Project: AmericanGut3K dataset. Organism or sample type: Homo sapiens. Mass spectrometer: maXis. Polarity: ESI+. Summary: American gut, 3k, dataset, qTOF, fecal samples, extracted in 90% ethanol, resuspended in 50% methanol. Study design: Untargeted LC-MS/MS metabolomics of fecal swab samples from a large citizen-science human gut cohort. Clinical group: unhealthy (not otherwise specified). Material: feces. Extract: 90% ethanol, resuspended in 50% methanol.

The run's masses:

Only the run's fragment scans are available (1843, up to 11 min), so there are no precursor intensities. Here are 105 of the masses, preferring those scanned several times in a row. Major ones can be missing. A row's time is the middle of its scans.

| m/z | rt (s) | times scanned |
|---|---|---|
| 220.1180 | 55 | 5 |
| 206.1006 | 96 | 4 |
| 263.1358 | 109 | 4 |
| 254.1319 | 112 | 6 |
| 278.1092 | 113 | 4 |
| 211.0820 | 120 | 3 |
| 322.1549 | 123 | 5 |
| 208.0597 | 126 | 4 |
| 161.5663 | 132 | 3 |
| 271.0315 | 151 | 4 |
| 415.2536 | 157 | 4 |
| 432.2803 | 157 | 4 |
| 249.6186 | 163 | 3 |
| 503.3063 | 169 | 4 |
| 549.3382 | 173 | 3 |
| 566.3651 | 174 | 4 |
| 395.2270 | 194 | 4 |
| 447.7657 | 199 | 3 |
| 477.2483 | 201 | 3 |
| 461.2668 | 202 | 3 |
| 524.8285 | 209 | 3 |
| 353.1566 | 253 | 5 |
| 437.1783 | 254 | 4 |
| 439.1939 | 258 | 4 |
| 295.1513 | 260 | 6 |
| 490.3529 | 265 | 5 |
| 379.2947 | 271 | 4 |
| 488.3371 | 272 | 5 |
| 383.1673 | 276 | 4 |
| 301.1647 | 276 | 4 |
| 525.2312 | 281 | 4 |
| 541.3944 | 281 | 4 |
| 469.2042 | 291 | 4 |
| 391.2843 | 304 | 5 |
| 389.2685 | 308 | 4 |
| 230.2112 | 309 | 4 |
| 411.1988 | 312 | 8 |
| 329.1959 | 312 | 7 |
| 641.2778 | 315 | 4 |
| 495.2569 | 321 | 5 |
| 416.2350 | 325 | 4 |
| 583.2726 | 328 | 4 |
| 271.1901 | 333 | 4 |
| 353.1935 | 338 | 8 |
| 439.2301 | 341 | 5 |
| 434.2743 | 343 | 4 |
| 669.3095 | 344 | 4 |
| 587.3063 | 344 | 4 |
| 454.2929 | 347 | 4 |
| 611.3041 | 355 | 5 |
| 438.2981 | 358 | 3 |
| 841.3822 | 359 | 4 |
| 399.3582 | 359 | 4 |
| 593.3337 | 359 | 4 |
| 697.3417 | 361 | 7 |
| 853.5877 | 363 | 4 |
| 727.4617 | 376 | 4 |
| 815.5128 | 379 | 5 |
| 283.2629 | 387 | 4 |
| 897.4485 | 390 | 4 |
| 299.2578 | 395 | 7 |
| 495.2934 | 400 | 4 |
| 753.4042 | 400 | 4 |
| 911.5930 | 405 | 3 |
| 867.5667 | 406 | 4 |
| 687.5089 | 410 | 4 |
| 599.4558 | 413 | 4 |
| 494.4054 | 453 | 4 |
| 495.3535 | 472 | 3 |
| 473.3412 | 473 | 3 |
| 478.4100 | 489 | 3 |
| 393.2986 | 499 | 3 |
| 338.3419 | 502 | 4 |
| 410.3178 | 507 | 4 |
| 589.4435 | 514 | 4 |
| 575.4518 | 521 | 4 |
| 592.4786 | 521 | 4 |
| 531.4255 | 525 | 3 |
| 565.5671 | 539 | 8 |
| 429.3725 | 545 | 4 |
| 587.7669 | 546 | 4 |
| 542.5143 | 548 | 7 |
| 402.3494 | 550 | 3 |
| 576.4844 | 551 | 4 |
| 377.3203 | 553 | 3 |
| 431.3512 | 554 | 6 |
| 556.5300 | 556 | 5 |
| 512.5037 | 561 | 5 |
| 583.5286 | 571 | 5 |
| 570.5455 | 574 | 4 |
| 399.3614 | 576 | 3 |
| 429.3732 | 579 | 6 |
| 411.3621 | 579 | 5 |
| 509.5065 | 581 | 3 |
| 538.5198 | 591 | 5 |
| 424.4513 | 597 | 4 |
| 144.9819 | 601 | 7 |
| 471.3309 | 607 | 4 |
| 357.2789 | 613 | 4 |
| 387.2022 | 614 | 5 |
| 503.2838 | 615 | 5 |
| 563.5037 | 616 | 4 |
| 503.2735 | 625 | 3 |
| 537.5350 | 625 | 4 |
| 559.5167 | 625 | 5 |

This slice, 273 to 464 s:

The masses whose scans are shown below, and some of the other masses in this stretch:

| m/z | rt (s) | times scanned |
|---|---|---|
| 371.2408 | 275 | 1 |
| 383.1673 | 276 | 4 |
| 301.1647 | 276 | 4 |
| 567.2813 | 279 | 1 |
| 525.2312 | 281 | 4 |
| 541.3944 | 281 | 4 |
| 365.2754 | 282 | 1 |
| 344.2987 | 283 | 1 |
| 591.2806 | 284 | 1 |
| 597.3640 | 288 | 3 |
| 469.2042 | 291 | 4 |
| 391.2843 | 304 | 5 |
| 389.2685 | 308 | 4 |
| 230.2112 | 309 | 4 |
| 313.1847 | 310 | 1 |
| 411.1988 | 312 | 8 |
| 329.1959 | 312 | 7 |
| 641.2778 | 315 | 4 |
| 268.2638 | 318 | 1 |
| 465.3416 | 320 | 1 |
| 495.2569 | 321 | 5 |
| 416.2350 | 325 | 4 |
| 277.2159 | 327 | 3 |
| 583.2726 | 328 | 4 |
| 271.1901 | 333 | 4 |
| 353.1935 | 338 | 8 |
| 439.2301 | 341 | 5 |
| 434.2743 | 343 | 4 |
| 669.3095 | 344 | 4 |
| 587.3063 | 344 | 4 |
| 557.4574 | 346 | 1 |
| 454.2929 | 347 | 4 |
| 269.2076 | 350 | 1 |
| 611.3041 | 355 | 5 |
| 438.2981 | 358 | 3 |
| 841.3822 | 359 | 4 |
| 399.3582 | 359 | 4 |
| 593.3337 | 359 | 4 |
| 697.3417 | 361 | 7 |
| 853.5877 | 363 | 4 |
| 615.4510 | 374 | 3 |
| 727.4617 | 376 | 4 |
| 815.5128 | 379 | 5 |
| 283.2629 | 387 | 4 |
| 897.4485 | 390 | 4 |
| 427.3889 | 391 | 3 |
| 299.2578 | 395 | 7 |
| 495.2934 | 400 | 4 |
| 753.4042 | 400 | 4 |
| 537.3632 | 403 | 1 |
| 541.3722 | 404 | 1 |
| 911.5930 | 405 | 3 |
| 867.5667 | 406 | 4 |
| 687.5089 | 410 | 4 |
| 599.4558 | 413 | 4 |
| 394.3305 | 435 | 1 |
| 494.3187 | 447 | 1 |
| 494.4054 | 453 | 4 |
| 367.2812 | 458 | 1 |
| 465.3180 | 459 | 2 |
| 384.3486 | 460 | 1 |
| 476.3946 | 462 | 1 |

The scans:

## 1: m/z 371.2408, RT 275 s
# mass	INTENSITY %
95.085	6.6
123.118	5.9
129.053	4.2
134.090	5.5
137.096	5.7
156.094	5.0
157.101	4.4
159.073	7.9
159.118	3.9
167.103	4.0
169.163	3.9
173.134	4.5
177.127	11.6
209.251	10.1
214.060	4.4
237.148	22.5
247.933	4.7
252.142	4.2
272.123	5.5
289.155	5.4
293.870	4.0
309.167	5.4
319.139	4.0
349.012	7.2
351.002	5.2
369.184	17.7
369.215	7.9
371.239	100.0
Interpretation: Low-mass fragments fit 157.101 C12H13+, 137.096 C9H13O+, 95.085 C7H11+. Formula: undetermined. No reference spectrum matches.

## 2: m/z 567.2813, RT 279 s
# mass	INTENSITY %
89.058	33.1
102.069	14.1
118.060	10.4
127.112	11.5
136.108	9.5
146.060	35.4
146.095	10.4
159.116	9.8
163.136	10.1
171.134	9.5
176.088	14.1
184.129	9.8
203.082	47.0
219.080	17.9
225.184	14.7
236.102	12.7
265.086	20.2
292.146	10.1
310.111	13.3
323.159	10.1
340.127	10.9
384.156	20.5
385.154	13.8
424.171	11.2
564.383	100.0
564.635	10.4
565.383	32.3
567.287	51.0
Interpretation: Low-mass fragments fit 159.116 C12H15+, 127.112 C8H15O+. Formula: undetermined. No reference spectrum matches.

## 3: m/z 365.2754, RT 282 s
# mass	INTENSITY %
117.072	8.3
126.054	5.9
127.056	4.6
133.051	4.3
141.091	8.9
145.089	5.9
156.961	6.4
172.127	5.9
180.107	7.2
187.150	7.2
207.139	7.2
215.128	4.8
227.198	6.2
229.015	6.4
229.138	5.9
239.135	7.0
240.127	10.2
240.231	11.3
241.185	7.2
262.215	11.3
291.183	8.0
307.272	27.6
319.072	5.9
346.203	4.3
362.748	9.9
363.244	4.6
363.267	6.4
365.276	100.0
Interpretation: Best ion formula, uncertain: C19H38N2NaO3+. This scan alone may not settle the call.

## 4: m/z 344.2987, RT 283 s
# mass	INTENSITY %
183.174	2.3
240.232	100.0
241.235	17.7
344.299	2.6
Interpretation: Ion formula C19H39N2O3+; adduct and structure open. Likely class: Carboxylic acids and derivatives. What was isolated is the M+1 isotope of that ion.

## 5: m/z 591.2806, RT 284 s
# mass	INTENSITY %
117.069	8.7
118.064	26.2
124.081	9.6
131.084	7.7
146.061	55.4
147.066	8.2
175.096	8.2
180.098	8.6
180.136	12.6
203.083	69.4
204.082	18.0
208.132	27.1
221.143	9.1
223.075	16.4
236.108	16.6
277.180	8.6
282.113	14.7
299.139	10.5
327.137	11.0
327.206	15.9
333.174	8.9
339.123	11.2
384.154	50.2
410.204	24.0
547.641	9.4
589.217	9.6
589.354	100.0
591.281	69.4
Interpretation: Low-mass fragments fit 118.064 C8H8N+, 117.069 C9H9+. Formula: undetermined. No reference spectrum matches.

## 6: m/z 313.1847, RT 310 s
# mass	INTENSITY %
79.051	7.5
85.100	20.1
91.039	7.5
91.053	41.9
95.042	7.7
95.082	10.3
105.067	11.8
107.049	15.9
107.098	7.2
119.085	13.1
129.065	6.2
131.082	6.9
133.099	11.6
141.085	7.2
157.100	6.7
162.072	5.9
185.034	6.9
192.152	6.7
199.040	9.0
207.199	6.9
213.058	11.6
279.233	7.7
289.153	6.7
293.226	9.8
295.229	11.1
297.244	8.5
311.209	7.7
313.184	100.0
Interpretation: Best ion formula, uncertain: C17H29O3S+. This scan alone may not settle the call.

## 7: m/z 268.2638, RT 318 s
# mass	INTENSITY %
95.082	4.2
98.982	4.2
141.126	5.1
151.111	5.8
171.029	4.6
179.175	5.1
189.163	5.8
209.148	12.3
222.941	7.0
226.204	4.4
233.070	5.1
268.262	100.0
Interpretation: Best ion formula, uncertain: C17H34NO+. This scan alone may not settle the call.

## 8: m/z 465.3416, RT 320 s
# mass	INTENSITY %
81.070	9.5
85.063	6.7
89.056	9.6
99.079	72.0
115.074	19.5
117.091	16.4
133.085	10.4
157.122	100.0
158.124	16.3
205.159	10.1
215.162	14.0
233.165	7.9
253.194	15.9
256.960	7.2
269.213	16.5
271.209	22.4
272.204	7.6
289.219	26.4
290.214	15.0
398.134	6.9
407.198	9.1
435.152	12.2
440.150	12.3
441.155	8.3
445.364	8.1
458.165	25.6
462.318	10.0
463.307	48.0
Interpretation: Best ion formula, uncertain: C24H49O8+. Much of the strong signal is not assigned to this ion.

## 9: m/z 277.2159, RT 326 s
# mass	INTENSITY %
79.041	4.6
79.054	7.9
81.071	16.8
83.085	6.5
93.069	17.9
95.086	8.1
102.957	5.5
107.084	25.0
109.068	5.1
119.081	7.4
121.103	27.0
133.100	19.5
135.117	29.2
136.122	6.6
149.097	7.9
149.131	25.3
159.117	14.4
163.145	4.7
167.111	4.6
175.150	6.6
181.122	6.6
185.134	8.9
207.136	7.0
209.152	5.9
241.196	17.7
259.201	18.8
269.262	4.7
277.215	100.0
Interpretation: Ion formula C18H29O2+; adduct and structure open.

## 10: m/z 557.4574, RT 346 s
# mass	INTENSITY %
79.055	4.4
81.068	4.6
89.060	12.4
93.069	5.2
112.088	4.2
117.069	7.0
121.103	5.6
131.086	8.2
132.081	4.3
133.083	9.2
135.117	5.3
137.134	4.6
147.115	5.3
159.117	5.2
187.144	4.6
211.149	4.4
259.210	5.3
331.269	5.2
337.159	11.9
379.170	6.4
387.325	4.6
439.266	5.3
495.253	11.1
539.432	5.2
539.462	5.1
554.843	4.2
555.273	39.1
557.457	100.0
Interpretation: Best ion formula, uncertain: C36H61O4+.

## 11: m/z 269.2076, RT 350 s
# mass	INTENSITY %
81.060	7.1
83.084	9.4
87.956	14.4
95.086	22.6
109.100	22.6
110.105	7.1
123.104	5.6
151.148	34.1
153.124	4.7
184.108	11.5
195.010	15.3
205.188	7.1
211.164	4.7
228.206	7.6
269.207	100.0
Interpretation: Formula: undetermined. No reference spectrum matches.

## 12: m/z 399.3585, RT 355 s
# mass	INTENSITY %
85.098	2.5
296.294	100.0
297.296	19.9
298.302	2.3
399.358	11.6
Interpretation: [M+H]+ of C23H46N2O3; a weak lead is pendecamaine, CCCCCCCCCCCCCCCC(=O)NCCC[N+](C)(C)CC(=O)[O-] or something close to it. This scan alone may not settle the call.
Peak assignments:
- 399.358 = precursor
- 296.294 = C19H38NO+

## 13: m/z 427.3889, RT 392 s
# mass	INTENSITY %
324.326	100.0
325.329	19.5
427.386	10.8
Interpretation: Likely formula C25H50N2O3 ([M+H]+, ion C25H51N2O3+).
Peak assignments:
- 427.386 = precursor
- 324.326 = C21H42NO+
Structure candidates for C25H50N2O3 [M+H]+, most likely first:
- carboxymethyl-dimethyl-[3-(octadecanoylamino)propyl]azanium, CCCCCCCCCCCCCCCCCC(=O)NCCC[N+](C)(C)CC(=O)[O-] 44%
- CC(C)CCCCCCCCCCCCCCC(=O)NCCC[N+](C)(C)CC(=O)[O-] 10%
- CC(C)CCCCCCCCCCCCCCC(=O)NCCC[N+]1([O-])CCOCC1 4%
- something else 42%

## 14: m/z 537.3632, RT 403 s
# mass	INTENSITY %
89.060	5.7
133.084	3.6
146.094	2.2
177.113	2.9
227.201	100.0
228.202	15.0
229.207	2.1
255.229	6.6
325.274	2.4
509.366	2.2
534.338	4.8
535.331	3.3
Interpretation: Likely formula C27H52O10 ([M+H]+, ion C27H53O10+).
Peak assignments:
- 227.201 = C14H27O2+
- 89.060 = C4H9O2+
Structure candidates for C27H52O10 [M+H]+, most likely first:
- CCCCCCCCCCCC(=O)OCCOCCOCCOCCOCCOCCOCCC(=O)O 24%
- CCCCCCCCCCCC(=O)OCCOCCOCCOCCOCCOCCOCC(=O)OC 14%
- CCCCCCCCCCCC(=O)OCCOCCC(OCCO)C1OCC(OCCO)C1OCCO 3%
- something else 59%

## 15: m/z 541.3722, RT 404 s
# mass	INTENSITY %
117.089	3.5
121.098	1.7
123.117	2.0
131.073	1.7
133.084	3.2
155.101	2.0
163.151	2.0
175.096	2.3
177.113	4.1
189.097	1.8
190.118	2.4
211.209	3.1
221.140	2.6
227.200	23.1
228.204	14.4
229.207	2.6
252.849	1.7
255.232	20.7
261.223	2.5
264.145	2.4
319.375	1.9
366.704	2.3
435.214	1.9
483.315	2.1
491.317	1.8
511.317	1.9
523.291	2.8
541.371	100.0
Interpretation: Best ion formula, uncertain: C30H53O8+.
Peak assignments:
- 541.371 = precursor
- 255.232 = C16H31O2+
- 227.200 = C14H27O2+
- 175.096 = C8H15O4+
- 123.117 = C9H15+
Structure candidates for C30H52O8 [M+H]+, most likely first:
- CCCCCCCCCCCC(=O)OCCOCCOCCOCCOCCOCCOc1ccccc1 14%
- something else 86%

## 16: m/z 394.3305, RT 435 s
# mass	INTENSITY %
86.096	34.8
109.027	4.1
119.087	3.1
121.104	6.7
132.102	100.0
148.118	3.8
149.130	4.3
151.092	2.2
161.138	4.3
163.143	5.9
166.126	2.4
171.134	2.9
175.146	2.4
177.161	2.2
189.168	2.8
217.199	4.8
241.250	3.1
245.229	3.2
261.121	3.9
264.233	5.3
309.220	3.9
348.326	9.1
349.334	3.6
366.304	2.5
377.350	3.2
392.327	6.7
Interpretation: A weak lead: FA 18:2 amide of leucine, C24H43NO3, [M+H]+. This scan alone may not settle the call.
Peak assignments:
- 348.326 = C23H42NO+ (CH2O2 lost)
- 264.233 = C17H30NO+
- 132.102 = C6H14NO2+
- 86.096 = C5H12N+

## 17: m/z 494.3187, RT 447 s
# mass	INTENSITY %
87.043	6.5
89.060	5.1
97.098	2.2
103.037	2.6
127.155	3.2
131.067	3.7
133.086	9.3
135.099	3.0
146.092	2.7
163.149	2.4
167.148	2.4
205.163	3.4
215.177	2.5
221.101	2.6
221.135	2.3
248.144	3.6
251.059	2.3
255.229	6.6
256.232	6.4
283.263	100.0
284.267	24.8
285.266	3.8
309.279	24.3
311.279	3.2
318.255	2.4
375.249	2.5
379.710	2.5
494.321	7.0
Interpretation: Low-mass fragments fit 133.086 C6H13O3+, 89.060 C4H9O2+. Formula: undetermined. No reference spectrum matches.

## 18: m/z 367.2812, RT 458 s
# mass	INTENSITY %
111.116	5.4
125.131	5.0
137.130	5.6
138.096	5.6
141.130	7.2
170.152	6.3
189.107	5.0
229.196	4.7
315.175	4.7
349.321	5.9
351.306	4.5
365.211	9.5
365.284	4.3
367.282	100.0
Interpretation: Best ion formula, uncertain: C20H40NaO4+. This scan alone may not settle the call.

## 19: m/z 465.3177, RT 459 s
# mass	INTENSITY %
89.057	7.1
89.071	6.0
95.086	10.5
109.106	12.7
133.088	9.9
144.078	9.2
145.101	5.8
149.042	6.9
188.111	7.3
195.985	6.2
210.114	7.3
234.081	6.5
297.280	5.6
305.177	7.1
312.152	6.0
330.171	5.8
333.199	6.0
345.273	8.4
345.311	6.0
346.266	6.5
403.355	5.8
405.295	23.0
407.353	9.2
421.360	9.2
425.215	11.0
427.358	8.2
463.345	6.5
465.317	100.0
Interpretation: Best ion formula, uncertain: C25H46NaO6+. This scan alone may not settle the call.

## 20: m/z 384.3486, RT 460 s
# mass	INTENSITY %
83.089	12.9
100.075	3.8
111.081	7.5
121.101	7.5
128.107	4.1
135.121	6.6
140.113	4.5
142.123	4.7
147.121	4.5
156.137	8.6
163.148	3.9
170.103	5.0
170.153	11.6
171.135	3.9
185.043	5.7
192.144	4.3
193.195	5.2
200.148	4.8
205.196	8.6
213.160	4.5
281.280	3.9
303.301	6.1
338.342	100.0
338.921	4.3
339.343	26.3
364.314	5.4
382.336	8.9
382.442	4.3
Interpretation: [M+H]+ of C23H45NO3; a weak lead is 4-hydroxy-1-octadecylpyrrolidine-2-carboxylic acid, CCCCCCCCCCCCCCCCCCN1CC(O)CC1C(=O)O or something close to it.
Peak assignments:
- 338.342 = C22H44NO+ (CH2O2 lost)
- 193.195 = C14H25+
- 170.153 = C10H20NO+
- 156.137 = C9H18NO+
- 142.123 = C8H16NO+
- 128.107 = C7H14NO+
- 121.101 = C9H13+
- 111.081 = C7H11O+
Structure candidates for C23H45NO3 [M+H]+, most likely first:
- 4-hydroxy-1-octadecylpyrrolidine-2-carboxylic acid, CCCCCCCCCCCCCCCCCCN1CC(O)CC1C(=O)O 15%
- something else 85%

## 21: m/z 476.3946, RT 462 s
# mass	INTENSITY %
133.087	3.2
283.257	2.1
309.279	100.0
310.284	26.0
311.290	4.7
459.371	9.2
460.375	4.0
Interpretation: Ion formula C26H54NO6+; adduct and structure open. Much of the strong signal is not assigned to this ion.

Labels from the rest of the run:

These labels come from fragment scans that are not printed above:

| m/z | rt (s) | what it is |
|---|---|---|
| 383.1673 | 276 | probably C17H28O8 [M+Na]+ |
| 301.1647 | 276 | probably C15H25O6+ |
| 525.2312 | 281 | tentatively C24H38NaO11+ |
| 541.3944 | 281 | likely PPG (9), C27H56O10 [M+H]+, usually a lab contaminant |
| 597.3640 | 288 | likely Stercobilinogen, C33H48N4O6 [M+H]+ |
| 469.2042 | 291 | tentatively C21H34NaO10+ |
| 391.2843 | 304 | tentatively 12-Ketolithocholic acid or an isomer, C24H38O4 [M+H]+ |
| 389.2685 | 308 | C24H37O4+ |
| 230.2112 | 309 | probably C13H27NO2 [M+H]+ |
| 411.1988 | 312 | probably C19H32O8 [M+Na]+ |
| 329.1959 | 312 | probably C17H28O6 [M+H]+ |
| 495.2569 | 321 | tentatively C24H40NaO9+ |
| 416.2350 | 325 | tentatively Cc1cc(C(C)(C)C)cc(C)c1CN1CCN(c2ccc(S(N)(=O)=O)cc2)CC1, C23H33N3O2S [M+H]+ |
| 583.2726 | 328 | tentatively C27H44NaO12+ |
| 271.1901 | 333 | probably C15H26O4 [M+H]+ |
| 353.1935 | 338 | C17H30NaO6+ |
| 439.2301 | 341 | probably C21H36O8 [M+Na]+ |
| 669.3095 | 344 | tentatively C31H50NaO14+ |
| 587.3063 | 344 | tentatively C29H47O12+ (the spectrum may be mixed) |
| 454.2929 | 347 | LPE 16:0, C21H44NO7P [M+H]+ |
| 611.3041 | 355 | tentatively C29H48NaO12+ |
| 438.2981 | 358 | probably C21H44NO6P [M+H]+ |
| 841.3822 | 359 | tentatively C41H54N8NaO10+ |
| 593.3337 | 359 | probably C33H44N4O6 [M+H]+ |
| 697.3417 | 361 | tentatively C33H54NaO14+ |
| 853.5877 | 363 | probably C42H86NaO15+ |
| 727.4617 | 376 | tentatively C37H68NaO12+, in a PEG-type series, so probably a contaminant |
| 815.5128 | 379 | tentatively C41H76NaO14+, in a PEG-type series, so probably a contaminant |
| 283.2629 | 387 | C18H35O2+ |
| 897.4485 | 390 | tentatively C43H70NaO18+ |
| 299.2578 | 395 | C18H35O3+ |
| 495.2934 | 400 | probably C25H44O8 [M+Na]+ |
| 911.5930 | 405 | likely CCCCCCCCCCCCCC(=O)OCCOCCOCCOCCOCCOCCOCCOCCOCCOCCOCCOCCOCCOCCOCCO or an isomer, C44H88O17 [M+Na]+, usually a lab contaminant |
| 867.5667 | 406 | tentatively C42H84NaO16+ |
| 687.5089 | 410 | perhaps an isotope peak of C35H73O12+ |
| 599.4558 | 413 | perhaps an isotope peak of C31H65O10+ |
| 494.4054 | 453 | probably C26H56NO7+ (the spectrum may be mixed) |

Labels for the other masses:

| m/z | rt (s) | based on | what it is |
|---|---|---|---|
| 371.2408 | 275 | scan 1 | no label |
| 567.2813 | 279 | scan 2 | no label |
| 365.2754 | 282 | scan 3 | tentatively C19H38N2NaO3+ |
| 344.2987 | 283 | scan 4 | perhaps an isotope peak of C19H39N2O3+ |
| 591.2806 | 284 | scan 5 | no label |
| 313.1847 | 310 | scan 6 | tentatively C17H29O3S+ |
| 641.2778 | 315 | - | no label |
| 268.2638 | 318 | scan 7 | tentatively C17H34NO+ |
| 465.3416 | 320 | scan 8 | tentatively C24H49O8+ (the spectrum may be mixed) |
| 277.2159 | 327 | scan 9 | probably C18H29O2+ |
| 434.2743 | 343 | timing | probably [M+NH4]+ of the molecule that gives 439.2301 (C21H36O8) |
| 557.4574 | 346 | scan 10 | tentatively C36H61O4+ |
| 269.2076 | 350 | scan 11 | no label |
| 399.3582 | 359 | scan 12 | tentatively pendecamaine or an isomer, C23H46N2O3 [M+H]+, usually a lab contaminant |
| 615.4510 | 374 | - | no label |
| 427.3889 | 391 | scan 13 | probably C25H50N2O3 [M+H]+ |
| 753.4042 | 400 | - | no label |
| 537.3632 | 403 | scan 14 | probably C27H52O10 [M+H]+ |
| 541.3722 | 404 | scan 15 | tentatively C30H53O8+, in a PEG-type series, so probably a contaminant |
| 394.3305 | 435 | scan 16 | tentatively FA 18:2 amide of leucine, C24H43NO3 [M+H]+ |
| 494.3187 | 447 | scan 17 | no label |
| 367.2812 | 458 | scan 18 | tentatively C20H40NaO4+ |
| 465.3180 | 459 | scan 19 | tentatively C25H46NaO6+ |
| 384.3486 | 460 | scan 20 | tentatively 4-hydroxy-1-octadecylpyrrolidine-2-carboxylic acid or an isomer, C23H45NO3 [M+H]+ |
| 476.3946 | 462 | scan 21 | probably C26H54NO6+ (the spectrum may be mixed) |

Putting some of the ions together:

- At 341 s, 2 masses probably come from one molecule, C21H36O8: 439.2301 [M+Na]+ and 434.2743 [M+NH4]+.